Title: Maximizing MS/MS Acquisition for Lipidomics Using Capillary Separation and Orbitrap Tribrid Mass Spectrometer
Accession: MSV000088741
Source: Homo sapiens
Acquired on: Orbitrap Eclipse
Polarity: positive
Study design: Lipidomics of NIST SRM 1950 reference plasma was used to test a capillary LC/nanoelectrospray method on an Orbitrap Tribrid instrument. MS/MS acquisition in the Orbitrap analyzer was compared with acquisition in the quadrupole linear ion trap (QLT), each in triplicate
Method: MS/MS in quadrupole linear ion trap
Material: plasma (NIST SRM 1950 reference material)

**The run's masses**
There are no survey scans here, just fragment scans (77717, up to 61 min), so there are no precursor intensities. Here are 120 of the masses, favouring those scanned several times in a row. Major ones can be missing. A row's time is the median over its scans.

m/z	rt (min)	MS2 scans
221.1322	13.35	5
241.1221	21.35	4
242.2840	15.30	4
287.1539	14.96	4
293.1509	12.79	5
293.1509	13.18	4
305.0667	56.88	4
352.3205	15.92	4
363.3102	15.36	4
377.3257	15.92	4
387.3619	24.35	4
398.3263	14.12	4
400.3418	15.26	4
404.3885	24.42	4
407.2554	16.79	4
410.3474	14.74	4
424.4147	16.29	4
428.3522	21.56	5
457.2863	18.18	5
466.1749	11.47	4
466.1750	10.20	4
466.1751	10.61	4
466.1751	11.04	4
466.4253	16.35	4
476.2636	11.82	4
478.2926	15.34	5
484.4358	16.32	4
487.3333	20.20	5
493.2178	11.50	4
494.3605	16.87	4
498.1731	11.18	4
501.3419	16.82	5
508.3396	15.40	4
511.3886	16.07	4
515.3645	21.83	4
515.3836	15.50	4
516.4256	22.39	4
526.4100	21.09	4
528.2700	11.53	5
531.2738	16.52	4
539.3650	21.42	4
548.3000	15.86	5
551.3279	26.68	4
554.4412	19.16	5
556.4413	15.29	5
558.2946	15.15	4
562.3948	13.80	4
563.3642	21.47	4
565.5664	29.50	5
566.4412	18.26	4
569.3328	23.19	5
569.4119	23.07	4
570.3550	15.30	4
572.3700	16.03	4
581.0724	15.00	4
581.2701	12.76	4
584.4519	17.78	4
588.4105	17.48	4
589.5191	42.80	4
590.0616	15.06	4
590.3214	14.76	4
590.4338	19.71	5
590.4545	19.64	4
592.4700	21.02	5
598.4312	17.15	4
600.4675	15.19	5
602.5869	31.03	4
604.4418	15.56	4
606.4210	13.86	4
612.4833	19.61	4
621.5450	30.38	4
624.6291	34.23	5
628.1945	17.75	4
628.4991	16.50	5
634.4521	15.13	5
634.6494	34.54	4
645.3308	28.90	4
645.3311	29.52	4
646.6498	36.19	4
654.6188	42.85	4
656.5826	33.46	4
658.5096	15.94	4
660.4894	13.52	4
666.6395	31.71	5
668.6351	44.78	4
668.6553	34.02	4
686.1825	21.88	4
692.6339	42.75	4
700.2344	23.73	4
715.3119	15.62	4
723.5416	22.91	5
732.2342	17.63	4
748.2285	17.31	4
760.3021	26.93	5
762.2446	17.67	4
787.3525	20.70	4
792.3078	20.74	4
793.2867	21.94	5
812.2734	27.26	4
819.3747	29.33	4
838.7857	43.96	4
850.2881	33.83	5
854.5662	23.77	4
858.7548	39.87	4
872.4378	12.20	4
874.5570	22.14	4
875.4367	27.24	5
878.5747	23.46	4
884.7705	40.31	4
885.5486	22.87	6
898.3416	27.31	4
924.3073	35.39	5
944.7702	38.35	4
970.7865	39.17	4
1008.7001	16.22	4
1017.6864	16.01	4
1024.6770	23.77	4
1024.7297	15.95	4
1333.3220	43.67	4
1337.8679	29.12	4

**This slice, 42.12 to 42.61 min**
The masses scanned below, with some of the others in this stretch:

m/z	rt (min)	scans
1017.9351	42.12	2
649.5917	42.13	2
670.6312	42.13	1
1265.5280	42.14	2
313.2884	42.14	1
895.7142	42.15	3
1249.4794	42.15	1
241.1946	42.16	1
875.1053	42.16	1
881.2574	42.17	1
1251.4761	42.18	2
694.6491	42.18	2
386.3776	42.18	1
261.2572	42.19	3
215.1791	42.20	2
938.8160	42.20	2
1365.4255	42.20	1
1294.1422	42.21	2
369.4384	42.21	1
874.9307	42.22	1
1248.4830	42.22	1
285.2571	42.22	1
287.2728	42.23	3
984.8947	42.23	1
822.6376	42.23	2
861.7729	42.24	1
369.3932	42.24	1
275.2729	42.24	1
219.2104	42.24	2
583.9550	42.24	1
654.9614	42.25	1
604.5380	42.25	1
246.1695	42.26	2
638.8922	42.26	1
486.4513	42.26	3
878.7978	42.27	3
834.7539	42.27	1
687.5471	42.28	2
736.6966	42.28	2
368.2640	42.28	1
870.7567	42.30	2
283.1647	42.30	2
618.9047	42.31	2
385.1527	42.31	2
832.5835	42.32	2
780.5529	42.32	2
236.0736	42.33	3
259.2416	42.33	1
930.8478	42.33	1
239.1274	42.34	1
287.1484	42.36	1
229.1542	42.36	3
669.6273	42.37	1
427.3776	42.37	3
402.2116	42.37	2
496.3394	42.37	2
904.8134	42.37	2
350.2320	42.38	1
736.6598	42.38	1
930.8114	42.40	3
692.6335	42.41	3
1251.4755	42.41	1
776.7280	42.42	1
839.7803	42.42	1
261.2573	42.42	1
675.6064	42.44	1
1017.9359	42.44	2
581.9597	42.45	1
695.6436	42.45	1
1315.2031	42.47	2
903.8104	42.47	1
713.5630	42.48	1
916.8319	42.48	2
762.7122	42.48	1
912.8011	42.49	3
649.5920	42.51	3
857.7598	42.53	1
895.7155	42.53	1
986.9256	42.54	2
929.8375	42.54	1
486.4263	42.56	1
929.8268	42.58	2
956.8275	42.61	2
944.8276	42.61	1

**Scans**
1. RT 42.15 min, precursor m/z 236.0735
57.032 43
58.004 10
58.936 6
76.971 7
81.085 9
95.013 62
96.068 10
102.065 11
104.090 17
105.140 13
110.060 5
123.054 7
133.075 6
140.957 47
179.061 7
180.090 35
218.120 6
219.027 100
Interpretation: Formula: undetermined. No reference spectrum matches.

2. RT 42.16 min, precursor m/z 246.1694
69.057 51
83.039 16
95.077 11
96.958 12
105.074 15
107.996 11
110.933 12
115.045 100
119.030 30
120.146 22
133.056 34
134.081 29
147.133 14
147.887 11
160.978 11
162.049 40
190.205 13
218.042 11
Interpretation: Tentative composition C12H24NO4+. A better scan would help confirm this. Much of the strong signal is not assigned to this ion.

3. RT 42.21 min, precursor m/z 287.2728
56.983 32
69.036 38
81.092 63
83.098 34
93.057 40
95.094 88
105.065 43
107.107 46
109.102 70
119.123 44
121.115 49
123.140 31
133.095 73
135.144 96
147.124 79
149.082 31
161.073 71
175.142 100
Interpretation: Composition C21H35+; not identified further. A better scan would help confirm this. Much of the strong signal is not assigned to this ion.

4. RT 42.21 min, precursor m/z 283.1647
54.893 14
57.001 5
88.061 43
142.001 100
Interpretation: Tentative composition C14H23N2O4+. A better scan would help confirm this. Estimated probability 0.71.
Possible structures for C7H11NO2 [2M+H]+ (probability):
- 24% 1-morpholin-4-ylprop-2-en-1-one, C=CC(=O)N1CCOCC1
- 76% something else
Peaks:
- 142.001 C4H2N2O4+•

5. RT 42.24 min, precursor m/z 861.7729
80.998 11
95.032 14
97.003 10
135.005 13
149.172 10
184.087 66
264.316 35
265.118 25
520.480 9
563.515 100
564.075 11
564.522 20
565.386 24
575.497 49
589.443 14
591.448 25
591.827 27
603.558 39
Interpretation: Tentative composition C54H102NO6+. What was isolated is the M+1 isotope of that ion.

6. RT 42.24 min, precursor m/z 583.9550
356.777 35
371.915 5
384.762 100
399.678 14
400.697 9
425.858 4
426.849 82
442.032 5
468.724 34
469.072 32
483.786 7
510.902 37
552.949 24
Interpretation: Likely inorganic or metal-containing ion. Estimated probability 0.65.

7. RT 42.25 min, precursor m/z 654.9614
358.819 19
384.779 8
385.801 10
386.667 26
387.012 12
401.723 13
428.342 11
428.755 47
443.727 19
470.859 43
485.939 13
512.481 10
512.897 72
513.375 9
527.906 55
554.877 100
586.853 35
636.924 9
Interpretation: Likely inorganic or metal-containing ion. Estimated probability 0.65.

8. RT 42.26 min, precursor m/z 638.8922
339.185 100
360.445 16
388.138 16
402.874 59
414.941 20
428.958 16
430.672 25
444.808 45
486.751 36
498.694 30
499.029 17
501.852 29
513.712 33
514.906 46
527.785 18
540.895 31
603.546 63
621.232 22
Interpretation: Likely inorganic or metal-containing ion. Estimated probability 0.65.

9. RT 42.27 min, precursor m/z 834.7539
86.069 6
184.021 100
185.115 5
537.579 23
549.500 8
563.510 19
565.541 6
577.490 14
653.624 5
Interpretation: Tentative composition C52H100NO6+. Much of the strong signal is not assigned to this ion.

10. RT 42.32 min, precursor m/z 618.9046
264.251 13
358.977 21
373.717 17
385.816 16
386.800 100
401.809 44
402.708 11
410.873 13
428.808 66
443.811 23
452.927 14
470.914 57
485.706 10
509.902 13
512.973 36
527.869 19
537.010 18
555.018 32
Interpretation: Likely inorganic or metal-containing ion. Estimated probability 0.65.

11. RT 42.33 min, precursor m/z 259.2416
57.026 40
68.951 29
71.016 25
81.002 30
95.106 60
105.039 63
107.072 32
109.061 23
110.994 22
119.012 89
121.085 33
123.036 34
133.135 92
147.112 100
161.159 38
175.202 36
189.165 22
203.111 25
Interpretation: Tentative composition C19H31+. A better scan would help confirm this. Much of the strong signal is not assigned to this ion.

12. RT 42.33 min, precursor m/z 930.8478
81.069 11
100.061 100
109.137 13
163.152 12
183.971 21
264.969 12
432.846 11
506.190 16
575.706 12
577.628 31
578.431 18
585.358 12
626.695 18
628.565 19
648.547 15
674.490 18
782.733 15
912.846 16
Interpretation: Tentative composition C59H112NO6+.

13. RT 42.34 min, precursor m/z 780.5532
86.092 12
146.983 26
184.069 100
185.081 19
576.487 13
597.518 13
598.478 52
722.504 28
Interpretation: Tentative composition C44H79NO8P+.

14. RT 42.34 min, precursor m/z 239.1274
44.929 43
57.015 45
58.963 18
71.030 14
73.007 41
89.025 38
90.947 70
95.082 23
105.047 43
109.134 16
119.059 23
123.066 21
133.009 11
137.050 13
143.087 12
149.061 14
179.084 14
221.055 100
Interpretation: Tentative composition C13H19O4+. A better scan would help confirm this. Much of the strong signal is not assigned to this ion.

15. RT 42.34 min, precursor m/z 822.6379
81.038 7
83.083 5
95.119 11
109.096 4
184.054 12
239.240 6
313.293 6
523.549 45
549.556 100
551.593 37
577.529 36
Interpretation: Tentative composition C48H89NO7P+.

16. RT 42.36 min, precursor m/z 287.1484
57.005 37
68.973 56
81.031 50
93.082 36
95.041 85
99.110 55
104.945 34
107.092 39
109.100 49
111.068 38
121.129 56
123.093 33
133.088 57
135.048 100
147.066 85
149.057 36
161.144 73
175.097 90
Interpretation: Formula: undetermined. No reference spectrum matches.

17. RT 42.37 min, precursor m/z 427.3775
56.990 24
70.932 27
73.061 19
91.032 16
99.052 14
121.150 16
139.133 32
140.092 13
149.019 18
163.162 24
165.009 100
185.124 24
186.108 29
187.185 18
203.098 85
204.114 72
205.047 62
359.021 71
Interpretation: Tentative composition C26H51O4+. A better scan would help confirm this. Much of the strong signal is not assigned to this ion.

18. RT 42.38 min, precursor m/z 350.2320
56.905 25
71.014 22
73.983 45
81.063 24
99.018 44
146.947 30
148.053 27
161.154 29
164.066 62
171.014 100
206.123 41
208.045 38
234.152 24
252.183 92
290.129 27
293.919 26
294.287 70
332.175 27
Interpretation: Formula: undetermined. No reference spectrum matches.

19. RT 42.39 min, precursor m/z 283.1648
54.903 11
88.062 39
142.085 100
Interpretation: Tentative composition C14H23N2O4+. A better scan would help confirm this. Estimated probability 0.73.
Peaks:
- 142.085 C7H12NO2+ (C7H11NO2 lost)

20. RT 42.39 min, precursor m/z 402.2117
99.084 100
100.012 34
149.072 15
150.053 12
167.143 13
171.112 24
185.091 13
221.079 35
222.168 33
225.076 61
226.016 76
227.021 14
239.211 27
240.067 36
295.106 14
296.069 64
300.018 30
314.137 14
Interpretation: Likely siloxane background ion. A better scan would help confirm this. Estimated probability 0.93.

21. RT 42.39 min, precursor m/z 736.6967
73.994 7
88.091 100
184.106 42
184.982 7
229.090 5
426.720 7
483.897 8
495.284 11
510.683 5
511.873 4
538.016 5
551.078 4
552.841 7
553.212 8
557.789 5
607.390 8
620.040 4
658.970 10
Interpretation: Tentative composition C50H90NO2+. Much of the strong signal is not assigned to this ion.

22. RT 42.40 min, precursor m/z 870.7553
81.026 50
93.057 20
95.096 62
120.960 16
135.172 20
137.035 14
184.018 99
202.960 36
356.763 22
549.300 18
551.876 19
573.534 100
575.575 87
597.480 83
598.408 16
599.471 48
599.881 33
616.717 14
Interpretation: Composition C55H100NO6+; not identified further. Much of the strong signal is not assigned to this ion.

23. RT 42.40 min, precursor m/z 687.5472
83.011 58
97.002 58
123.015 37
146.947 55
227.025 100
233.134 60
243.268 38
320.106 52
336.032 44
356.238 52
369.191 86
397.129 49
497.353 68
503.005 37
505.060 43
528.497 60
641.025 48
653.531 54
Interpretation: Tentative composition C45H76KO2+. This ion alone may not settle the call. Much of the strong signal is not assigned to this ion.

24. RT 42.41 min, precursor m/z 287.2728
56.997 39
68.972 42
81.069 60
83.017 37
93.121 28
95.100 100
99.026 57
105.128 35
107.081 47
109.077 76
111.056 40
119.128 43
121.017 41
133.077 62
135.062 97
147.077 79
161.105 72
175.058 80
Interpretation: Formula: undetermined. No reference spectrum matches.

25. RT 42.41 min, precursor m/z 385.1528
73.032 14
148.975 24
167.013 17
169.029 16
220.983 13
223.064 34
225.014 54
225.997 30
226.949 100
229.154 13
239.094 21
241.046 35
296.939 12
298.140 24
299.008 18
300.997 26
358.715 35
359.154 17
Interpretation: Neutral losses: C6H10O4 to 239.094. Formula: undetermined. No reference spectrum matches.

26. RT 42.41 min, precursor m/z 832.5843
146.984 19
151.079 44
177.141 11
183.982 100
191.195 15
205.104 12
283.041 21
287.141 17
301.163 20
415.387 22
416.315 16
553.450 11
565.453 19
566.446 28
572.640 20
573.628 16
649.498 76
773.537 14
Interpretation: Tentative composition C48H83NO8P+. A better scan would help confirm this.

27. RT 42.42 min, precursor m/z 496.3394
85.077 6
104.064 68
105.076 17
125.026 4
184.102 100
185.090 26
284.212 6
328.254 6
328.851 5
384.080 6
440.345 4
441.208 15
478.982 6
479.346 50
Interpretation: Composition C24H51NO7P+; not identified further. A better scan would help confirm this. Much of the strong signal is not assigned to this ion.

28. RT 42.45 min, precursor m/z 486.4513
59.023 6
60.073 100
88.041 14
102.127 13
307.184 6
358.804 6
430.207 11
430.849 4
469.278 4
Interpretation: Tentative composition C29H60NO4+. Much of the strong signal is not assigned to this ion.

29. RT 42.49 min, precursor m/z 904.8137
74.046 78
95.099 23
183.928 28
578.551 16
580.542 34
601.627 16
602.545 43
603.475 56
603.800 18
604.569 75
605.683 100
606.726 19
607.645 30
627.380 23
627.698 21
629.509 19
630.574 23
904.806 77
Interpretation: Formula: undetermined. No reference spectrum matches.

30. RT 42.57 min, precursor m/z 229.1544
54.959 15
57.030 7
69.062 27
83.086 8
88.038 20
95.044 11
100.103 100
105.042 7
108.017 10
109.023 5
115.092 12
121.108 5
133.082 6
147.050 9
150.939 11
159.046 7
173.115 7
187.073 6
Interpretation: Tentative composition C11H21N2O3+. A better scan would help confirm this. Much of the strong signal is not assigned to this ion.

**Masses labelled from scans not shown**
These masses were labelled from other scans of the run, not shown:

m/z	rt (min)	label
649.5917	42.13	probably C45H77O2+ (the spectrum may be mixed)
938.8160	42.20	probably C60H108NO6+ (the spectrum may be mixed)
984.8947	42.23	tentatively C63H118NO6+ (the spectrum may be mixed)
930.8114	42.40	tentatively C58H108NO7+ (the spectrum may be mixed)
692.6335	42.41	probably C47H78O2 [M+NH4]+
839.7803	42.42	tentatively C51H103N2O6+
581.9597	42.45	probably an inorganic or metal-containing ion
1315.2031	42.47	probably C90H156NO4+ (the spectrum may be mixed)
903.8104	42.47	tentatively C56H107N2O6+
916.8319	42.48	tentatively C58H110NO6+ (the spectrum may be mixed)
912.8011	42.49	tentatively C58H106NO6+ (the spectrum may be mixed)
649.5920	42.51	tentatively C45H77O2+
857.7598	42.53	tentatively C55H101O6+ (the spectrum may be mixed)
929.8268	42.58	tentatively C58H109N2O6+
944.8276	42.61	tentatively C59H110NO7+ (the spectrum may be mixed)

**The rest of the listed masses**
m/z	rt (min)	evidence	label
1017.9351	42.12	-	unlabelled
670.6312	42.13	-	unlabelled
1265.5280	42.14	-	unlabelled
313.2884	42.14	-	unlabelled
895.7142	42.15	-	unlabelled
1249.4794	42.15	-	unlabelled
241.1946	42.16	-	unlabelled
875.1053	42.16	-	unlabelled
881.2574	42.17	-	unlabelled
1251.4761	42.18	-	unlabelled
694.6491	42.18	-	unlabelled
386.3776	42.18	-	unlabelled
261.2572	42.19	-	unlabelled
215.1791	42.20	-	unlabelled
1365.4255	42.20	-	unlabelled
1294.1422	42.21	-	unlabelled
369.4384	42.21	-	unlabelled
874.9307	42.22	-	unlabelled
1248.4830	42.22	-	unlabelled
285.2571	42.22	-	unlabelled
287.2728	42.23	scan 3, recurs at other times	probably C21H35+ (the spectrum may be mixed) (perhaps background, or a peak's tail)
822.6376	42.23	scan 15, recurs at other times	tentatively C48H89NO7P+ (perhaps background, or a peak's tail)
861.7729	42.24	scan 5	perhaps an isotope peak of C54H102NO6+
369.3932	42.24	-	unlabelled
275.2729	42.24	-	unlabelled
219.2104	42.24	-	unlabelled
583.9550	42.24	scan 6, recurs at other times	probably an inorganic or metal-containing ion (perhaps background, or a peak's tail)
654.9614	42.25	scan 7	probably an inorganic or metal-containing ion
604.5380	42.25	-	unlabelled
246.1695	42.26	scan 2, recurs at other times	tentatively C12H24NO4+ (the spectrum may be mixed) (perhaps background, or a peak's tail)
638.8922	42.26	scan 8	probably an inorganic or metal-containing ion
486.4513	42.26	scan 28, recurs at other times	tentatively C29H60NO4+ (the spectrum may be mixed) (perhaps background, or a peak's tail)
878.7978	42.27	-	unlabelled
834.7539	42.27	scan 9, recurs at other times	tentatively C52H100NO6+ (the spectrum may be mixed) (perhaps background, or a peak's tail)
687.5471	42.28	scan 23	tentatively C45H76KO2+ (the spectrum may be mixed)
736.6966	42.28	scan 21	tentatively C50H90NO2+ (the spectrum may be mixed)
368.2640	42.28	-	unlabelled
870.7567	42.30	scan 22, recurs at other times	probably C55H100NO6+ (the spectrum may be mixed) (perhaps background, or a peak's tail)
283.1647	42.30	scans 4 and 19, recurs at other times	tentatively C14H23N2O4+ (perhaps background, or a peak's tail)
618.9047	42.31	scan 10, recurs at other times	probably an inorganic or metal-containing ion (perhaps background, or a peak's tail)
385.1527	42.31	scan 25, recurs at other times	unlabelled (perhaps background, or a peak's tail)
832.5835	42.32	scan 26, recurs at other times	tentatively C48H83NO8P+ (perhaps background, or a peak's tail)
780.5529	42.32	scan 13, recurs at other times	tentatively C44H79NO8P+ (perhaps background, or a peak's tail)
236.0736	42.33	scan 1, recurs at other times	unlabelled (perhaps background, or a peak's tail)
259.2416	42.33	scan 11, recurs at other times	tentatively C19H31+ (the spectrum may be mixed) (perhaps background, or a peak's tail)
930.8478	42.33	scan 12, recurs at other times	tentatively C59H112NO6+ (perhaps background, or a peak's tail)
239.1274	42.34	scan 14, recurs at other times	tentatively C13H19O4+ (the spectrum may be mixed) (perhaps background, or a peak's tail)
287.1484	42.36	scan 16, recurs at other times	unlabelled (perhaps background, or a peak's tail)
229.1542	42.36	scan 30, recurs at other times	tentatively C11H21N2O3+ (the spectrum may be mixed) (perhaps background, or a peak's tail)
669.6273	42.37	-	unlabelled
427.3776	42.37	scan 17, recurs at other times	tentatively C26H51O4+ (the spectrum may be mixed) (perhaps background, or a peak's tail)
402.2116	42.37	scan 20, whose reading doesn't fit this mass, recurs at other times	unlabelled (perhaps background, or a peak's tail)
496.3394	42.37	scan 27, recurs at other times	probably C24H51NO7P+ (the spectrum may be mixed) (perhaps background, or a peak's tail)
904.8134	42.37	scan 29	unlabelled
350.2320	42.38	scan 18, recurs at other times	unlabelled (perhaps background, or a peak's tail)
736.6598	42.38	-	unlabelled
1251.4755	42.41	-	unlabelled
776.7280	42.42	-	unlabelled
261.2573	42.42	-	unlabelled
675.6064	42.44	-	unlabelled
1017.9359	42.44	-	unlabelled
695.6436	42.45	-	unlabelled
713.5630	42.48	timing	probably [M+K]+ of the molecule that gives 692.6335 (C47H78O2)
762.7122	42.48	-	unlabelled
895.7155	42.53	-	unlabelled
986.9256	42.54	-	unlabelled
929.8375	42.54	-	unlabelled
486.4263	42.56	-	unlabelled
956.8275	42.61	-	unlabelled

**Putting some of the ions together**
- At 42.41 min, 2 masses probably come from one molecule, C47H78O2: 692.6335 [M+NH4]+ and 713.5630 [M+K]+.